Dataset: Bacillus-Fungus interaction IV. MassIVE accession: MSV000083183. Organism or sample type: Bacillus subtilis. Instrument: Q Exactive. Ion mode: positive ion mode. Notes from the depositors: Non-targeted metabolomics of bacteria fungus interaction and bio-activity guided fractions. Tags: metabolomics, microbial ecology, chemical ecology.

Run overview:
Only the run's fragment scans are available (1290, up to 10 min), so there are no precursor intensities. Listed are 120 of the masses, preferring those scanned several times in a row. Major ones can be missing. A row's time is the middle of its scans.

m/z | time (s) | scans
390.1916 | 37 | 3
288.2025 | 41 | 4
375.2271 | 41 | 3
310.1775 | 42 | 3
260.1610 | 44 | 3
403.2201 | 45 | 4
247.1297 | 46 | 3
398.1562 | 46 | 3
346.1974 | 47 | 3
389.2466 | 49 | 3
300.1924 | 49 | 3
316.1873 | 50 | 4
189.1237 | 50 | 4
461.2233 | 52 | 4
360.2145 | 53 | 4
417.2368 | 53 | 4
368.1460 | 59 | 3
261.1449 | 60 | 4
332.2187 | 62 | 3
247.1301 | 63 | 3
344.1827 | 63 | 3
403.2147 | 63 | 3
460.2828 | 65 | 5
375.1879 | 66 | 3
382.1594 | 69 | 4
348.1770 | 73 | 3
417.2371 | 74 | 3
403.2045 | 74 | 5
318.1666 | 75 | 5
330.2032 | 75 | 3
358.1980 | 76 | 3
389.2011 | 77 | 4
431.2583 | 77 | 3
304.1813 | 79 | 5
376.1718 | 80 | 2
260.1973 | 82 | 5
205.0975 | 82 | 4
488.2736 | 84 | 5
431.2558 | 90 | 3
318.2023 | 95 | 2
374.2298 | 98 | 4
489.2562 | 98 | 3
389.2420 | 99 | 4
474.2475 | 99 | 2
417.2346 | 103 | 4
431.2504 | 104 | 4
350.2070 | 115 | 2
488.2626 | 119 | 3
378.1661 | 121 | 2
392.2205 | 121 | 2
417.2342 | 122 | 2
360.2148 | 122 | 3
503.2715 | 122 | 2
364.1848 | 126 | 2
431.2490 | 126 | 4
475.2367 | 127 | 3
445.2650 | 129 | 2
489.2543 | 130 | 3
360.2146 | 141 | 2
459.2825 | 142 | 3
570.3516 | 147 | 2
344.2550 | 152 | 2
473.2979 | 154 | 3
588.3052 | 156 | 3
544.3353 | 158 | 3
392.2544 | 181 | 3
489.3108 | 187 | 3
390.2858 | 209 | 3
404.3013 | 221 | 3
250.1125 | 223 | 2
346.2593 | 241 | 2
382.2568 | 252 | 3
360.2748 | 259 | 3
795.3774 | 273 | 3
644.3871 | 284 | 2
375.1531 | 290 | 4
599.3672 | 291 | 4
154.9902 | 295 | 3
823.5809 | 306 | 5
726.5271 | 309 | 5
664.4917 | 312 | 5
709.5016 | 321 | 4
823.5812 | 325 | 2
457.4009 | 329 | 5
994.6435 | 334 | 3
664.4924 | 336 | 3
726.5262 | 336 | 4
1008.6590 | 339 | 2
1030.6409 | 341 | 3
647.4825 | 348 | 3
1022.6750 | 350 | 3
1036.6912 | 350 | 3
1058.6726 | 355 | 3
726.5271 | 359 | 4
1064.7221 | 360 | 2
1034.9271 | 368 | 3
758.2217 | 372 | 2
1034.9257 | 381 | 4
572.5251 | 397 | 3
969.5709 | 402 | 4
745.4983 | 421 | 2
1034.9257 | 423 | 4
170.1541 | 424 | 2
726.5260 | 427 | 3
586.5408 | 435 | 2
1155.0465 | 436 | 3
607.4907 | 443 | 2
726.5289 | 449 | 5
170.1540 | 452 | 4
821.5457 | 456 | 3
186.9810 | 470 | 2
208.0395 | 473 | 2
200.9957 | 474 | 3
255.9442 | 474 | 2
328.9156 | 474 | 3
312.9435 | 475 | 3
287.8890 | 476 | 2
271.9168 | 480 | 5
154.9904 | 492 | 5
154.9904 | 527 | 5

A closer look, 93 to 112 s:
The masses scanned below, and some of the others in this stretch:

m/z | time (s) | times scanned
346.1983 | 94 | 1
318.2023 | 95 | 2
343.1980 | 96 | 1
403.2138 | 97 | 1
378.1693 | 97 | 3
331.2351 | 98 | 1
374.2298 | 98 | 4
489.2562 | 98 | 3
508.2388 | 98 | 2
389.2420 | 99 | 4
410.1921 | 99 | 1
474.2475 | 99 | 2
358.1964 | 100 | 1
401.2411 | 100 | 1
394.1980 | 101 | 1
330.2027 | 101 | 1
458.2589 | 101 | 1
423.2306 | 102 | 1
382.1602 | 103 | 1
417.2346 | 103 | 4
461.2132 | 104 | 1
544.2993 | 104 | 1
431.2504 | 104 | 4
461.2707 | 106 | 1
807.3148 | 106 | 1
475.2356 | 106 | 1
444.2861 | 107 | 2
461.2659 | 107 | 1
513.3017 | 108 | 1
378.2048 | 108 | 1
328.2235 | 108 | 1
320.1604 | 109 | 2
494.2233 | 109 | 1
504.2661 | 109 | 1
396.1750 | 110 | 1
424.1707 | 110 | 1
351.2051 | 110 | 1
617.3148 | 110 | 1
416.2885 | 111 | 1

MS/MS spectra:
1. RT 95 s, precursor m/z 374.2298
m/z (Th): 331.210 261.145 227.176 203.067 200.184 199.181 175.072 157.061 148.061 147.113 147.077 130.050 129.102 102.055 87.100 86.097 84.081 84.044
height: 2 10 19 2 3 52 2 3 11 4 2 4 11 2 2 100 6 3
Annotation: Peaks explained: 261.145 C11H21N2O5+, 227.176 C12H23N2O2+, 199.181 C11H23N2O+, 148.061 C5H10NO4+, 129.102 C6H13N2O+, 86.097 C5H12N+. [M+H]+ of C17H31N3O6; a weak lead is Ile-Ile-Glu, CCC(C)C(N)C(=O)NC(C(=O)NC(CCC(=O)O)C(=O)O)C(C)CC or something close to it.
Structure candidates for C17H31N3O6 [M+H]+, most likely first: Ile-Ile-Glu, CCC(C)C(N)C(=O)NC(C(=O)NC(CCC(=O)O)C(=O)O)C(C)CC: 16%; Leu-Leu-Glu, CC(C)CC(N)C(=O)NC(CC(C)C)C(=O)NC(CCC(=O)O)C(=O)O: 10%; Ile-Leu-Glu, CCC(C)C(N)C(=O)NC(CC(C)C)C(=O)NC(CCC(=O)O)C(=O)O: 7%; Leu-Ile-Glu, CCC(C)C(NC(=O)C(N)CC(C)C)C(=O)NC(CCC(=O)O)C(=O)O: 5%; other: 62%

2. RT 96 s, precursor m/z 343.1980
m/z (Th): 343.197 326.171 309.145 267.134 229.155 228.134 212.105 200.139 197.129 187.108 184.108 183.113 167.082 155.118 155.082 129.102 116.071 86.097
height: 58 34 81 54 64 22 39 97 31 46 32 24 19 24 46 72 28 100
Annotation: Fragment formulas: 200.139 C9H18N3O2+, 129.102 C6H13N2O+, 86.097 C5H12N+. Likely formula C15H26N4O5 ([M+H]+, ion C15H27N4O5+).
Structure candidates for C15H26N4O5 [M+H]+, most likely first: Asn-Ile-Pro, CCC(C)C(NC(=O)C(N)CC(N)=O)C(=O)N1CCCC1C(=O)O: 10%; Asn-Leu-Pro, CC(C)CC(NC(=O)C(N)CC(N)=O)C(=O)N1CCCC1C(=O)O: 8%; other: 82%

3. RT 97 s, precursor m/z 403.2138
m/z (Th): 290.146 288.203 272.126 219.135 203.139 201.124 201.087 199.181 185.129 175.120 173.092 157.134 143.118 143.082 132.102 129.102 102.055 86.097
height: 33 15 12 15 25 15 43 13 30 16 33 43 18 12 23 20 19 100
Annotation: By mass alone: 173.092 C7H13N2O3+, 157.134 C8H17N2O+, 132.102 C6H14NO2+, 129.102 C6H13N2O+, 86.097 C5H12N+. Possible markers: 86.097 (leucine or isoleucine immonium).

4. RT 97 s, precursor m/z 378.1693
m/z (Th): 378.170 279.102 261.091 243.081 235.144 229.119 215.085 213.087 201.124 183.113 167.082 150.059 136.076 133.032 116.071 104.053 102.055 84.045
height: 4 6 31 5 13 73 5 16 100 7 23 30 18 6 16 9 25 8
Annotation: Peaks explained: 261.091 C10H17N2O4S+, 229.119 C10H17N2O4+, 201.124 C9H17N2O3+. Likely formula C15H27N3O6S ([M+H]+, ion C15H28N3O6S+). Likely class: Polypeptides.
Structure candidates for C15H27N3O6S [M+H]+, most likely first: Val-Glu-Met, CSCCC(NC(=O)C(CCC(=O)O)NC(=O)C(N)C(C)C)C(=O)O: 44%; Glu-Val-Met, CSCCC(NC(=O)C(NC(=O)C(N)CCC(=O)O)C(C)C)C(=O)O: 3%; other: 53%

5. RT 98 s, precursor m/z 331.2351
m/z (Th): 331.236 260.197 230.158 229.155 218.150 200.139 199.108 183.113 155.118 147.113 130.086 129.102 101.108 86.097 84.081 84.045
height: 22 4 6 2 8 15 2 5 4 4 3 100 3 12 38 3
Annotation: Fragments: 200.139 C9H18N3O2+, 129.102 C6H13N2O+, 86.097 C5H12N+, 84.081 C5H10N+. Likely formula C15H30N4O4 ([M+H]+, ion C15H31N4O4+).
Structure candidates for C15H30N4O4 [M+H]+, most likely first: Ile-Lys-Ala, CCC(C)C(N)C(=O)NC(CCCCN)C(=O)NC(C)C(=O)O: 10%; Leu-Lys-Ala, CC(C)CC(N)C(=O)NC(CCCCN)C(=O)NC(C)C(=O)O: 3%; other: 87%

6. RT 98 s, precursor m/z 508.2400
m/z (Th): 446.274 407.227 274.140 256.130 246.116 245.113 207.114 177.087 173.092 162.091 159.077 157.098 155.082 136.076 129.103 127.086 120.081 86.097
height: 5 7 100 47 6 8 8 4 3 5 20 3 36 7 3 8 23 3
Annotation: Likely formula C23H33N5O8 ([M+H]+, ion C23H34N5O8+). This scan alone may not settle the call.
Structure candidates for C23H33N5O8 [M+H]+, most likely first: CC(N)C(=O)N1CCCC1C(=O)NC(CO)C(=O)NC(Cc1ccccc1)C(=O)NC(CO)C(=O)O (in silico): 14%; other: 86%

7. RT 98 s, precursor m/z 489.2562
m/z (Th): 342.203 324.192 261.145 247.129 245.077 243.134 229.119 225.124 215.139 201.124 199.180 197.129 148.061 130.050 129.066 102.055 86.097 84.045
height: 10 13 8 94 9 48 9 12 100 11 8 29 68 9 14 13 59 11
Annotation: Assigned product ions: 247.129 C10H19N2O5+, 243.134 C11H19N2O4+, 215.139 C10H19N2O3+, 197.129 C10H17N2O2+, 148.061 C5H10NO4+, 86.097 C5H12N+. Likely formula C21H36N4O9 ([M+H]+, ion C21H37N4O9+). Likely class: Polypeptides.

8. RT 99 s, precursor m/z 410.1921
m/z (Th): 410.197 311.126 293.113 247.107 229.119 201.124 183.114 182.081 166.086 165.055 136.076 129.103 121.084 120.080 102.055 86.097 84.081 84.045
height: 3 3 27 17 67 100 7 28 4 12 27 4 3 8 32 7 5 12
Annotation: Assigned product ions: 229.119 C10H17N2O4+, 201.124 C9H17N2O3+, 182.081 C9H12NO3+, 102.055 C4H8NO2+. Likely formula C19H27N3O7 ([M+H]+, ion C19H28N3O7+). Likely class: Polypeptides.
Structure candidates for C19H27N3O7 [M+H]+, most likely first: Val-Glu-Tyr, CC(C)C(N)C(=O)NC(CCC(=O)O)C(=O)NC(Cc1ccc(O)cc1)C(=O)O: 27%; Glu-Val-Tyr, CC(C)C(NC(=O)C(N)CCC(=O)O)C(=O)NC(Cc1ccc(O)cc1)C(=O)O: 7%; other: 66%

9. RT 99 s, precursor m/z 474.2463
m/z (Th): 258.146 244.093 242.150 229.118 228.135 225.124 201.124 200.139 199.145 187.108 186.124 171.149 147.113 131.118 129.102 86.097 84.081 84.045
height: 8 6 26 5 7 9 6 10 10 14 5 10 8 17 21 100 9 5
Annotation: By mass alone: 147.113 C6H15N2O2+, 131.118 C6H15N2O+, 129.102 C6H13N2O+, 86.097 C5H12N+, 84.081 C5H10N+. Possible markers: 86.097 (leucine or isoleucine immonium).

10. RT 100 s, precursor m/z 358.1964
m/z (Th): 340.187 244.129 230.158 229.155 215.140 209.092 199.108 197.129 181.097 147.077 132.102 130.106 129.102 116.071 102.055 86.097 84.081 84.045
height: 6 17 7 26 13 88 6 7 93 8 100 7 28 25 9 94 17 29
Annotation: Peaks explained: 209.092 C10H13N2O3+, 181.097 C9H13N2O2+, 132.102 C6H14NO2+, 86.097 C5H12N+. Likely formula C16H27N3O6 ([M+H]+, ion C16H28N3O6+). Likely class: Carboxylic acids and derivatives.

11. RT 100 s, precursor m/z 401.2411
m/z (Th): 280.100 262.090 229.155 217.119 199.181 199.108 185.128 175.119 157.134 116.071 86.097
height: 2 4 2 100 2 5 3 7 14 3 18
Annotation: Assigned ions: 217.119 C9H17N2O4+, 157.134 C8H17N2O+, 86.097 C5H12N+. Likely formula C18H32N4O6 ([M+H]+, ion C18H33N4O6+). Likely class: Polypeptides.
Structure candidates for C18H32N4O6 [M+H]+, most likely first: CCC(C)C(NC(=O)C(C)N)C(=O)N1CCCC1C(=O)NC(C(=O)O)C(C)O (in silico): 9%; CC(C)CC(NC(=O)C(C)N)C(=O)N1CCCC1C(=O)NC(C(=O)O)C(C)O (in silico): 8%; Ala-Leu-Thr-Pro, CC(C)CC(NC(=O)C(C)N)C(=O)NC(C(=O)N1CCCC1C(=O)O)C(C)O: 3%; other: 80%

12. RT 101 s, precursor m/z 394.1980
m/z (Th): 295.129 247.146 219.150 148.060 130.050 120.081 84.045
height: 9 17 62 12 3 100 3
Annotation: Fragments: 219.150 C13H19N2O+, 120.081 C8H10N+. [M+H]+ of C19H27N3O6; probably Val-Phe-Glu, CC(C)C(N)C(=O)NC(Cc1ccccc1)C(=O)NC(CCC(=O)O)C(=O)O or a near isomer. Likely class: Polypeptides.

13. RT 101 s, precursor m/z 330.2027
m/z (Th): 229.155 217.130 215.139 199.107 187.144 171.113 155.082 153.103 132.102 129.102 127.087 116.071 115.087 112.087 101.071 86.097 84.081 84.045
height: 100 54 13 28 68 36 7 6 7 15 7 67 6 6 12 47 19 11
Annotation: Likely formula C15H27N3O5 ([M+H]+, ion C15H28N3O5+).

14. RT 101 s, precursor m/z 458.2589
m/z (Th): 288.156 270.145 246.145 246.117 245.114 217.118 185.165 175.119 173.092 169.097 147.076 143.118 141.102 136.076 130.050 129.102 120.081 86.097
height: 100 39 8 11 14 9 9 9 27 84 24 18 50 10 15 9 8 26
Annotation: By mass alone: 173.092 C7H13N2O3+, 169.097 C8H13N2O2+, 147.076 C5H11N2O3+, 141.102 C7H13N2O+, 86.097 C5H12N+. Possible markers: 86.097 (leucine or isoleucine immonium).

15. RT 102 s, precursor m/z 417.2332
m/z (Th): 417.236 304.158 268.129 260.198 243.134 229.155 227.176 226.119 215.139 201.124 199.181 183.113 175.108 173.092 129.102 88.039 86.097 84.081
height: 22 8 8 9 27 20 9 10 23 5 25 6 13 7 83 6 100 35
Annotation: Peaks explained: 243.134 C11H19N2O4+, 215.139 C10H19N2O3+, 199.181 C11H23N2O+, 129.102 C6H13N2O+, 86.097 C5H12N+, 84.081 C5H10N+. Likely formula C18H32N4O7 ([M+H]+, ion C18H33N4O7+).

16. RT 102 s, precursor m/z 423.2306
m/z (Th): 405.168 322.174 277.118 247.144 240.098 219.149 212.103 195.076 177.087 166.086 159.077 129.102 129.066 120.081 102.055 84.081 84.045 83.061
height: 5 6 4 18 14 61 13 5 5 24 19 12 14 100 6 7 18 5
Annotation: By mass alone: 159.077 C6H11N2O3+, 129.102 C6H13N2O+, 129.066 C5H9N2O2+, 120.081 C8H10N+, 84.045 C4H6NO+. Possible markers: 120.081 (phenylalanine immonium), 84.045 (glutamate or glutamine fragment).

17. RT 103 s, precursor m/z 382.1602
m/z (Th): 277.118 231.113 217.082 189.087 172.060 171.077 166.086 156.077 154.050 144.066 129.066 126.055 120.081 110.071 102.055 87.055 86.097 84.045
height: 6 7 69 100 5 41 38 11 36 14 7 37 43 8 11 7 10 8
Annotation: Assigned ions: 217.082 C8H13N2O5+, 189.087 C7H13N2O4+, 171.077 C7H11N2O3+, 166.086 C9H12NO2+, 126.055 C6H8NO2+, 120.081 C8H10N+. [M+H]+ of C17H23N3O7; probably Ser-Glu-Phe, NC(CO)C(=O)NC(CCC(=O)O)C(=O)NC(Cc1ccccc1)C(=O)O or a near isomer.

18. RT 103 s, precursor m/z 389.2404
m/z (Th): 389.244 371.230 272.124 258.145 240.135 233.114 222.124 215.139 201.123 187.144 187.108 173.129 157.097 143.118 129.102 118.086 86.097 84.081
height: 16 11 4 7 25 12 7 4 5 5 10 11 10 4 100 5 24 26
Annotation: Peaks explained: 240.135 C11H18N3O3+, 129.102 C6H13N2O+, 84.081 C5H10N+. Likely formula C17H32N4O6 ([M+H]+, ion C17H33N4O6+). Likely class: Polypeptides.
Structure candidates for C17H32N4O6 [M+H]+, most likely first: Glu-Lys-Leu, CC(C)CC(NC(=O)C(CCCCN)NC(=O)C(N)CCC(=O)O)C(=O)O: 15%; Glu-Lys-Ile, CCC(C)C(NC(=O)C(CCCCN)NC(=O)C(N)CCC(=O)O)C(=O)O: 5%; other: 80%

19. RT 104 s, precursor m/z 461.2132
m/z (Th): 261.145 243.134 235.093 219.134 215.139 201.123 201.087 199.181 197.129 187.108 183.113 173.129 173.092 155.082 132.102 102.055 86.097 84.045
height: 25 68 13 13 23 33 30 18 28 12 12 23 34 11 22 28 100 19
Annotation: Tentative formulas, best first: C20H33N2O10+ 0.66; C21H29N6O6+ 0.18. Assuming C20H33N2O10+: assigned ions: 243.134 C11H19N2O4+, 86.097 C5H12N+.

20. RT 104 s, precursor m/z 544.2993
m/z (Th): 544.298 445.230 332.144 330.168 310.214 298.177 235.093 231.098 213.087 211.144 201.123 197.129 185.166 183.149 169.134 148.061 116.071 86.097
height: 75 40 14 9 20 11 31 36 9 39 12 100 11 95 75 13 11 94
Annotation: By mass alone: 169.134 C9H17N2O+, 148.061 C5H10NO4+, 116.071 C5H10NO2+, 86.097 C5H12N+. Possible markers: 86.097 (leucine or isoleucine immonium).

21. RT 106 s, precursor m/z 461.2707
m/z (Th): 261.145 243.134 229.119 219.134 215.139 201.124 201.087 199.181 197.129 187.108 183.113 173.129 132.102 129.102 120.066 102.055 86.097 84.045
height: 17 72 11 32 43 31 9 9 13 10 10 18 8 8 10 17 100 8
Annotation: By mass alone: 129.102 C6H13N2O+, 120.066 C4H10NO3+, 102.055 C4H8NO2+, 86.097 C5H12N+, 84.045 C4H6NO+. Possible markers: 86.097 (leucine or isoleucine immonium).

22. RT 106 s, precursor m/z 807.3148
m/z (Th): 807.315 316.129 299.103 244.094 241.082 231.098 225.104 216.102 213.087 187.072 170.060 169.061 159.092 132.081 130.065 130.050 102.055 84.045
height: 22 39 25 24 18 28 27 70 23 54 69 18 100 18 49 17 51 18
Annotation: By mass alone: 169.061 C7H9N2O3+, 159.092 C10H11N2+, 130.065 C9H8N+, 102.055 C4H8NO2+, 84.045 C4H6NO+. Possible markers: 159.092 (tryptophan immonium), 130.065 (indole methylene), 84.045 (glutamate or glutamine fragment).

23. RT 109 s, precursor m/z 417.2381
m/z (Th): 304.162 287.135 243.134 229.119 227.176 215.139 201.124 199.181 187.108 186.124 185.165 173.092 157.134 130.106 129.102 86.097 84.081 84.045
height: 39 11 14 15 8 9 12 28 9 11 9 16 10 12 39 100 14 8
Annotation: By mass alone: 173.092 C7H13N2O3+, 157.134 C8H17N2O+, 129.102 C6H13N2O+, 86.097 C5H12N+, 84.081 C5H10N+. Possible markers: 86.097 (leucine or isoleucine immonium).

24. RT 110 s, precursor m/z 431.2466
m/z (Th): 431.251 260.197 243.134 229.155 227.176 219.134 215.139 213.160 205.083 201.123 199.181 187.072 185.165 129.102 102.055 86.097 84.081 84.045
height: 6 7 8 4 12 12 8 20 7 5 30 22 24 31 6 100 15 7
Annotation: By mass alone: 129.102 C6H13N2O+, 102.055 C4H8NO2+, 86.097 C5H12N+, 84.081 C5H10N+, 84.045 C4H6NO+. Possible markers: 86.097 (leucine or isoleucine immonium), 84.081 (lysine or pipecolate immonium).

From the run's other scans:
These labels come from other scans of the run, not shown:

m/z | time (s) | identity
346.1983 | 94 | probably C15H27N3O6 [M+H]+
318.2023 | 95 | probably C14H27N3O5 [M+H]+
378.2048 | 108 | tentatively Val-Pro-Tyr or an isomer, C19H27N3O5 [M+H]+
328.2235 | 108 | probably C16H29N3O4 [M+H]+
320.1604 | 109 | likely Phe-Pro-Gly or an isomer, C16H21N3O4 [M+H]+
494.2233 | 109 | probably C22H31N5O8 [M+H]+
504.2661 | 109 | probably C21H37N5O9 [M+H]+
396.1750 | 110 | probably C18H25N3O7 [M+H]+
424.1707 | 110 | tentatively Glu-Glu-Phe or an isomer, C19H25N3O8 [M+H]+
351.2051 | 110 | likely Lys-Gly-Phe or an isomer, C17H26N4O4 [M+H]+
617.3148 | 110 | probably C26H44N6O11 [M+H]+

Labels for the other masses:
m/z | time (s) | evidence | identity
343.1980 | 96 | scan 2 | probably C15H26N4O5 [M+H]+
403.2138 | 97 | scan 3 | no label
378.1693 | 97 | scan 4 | probably C15H27N3O6S [M+H]+
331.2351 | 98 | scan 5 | probably C15H30N4O4 [M+H]+
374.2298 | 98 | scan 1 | tentatively Ile-Ile-Glu or an isomer, C17H31N3O6 [M+H]+
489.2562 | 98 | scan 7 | probably C21H36N4O9 [M+H]+
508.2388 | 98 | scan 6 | probably C23H33N5O8 [M+H]+
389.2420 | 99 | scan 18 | probably C17H32N4O6 [M+H]+
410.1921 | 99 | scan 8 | probably C19H27N3O7 [M+H]+
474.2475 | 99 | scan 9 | no label
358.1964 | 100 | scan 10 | probably C16H27N3O6 [M+H]+
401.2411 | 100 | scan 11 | probably C18H32N4O6 [M+H]+
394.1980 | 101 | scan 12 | likely Val-Phe-Glu or an isomer, C19H27N3O6 [M+H]+
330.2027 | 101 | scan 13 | probably C15H27N3O5 [M+H]+
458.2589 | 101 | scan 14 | no label
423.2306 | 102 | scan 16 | no label
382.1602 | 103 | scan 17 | likely Ser-Glu-Phe or an isomer, C17H23N3O7 [M+H]+
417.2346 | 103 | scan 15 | probably C18H32N4O7 [M+H]+
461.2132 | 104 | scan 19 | no label
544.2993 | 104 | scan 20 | no label
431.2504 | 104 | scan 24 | no label
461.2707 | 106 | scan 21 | no label
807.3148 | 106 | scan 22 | no label
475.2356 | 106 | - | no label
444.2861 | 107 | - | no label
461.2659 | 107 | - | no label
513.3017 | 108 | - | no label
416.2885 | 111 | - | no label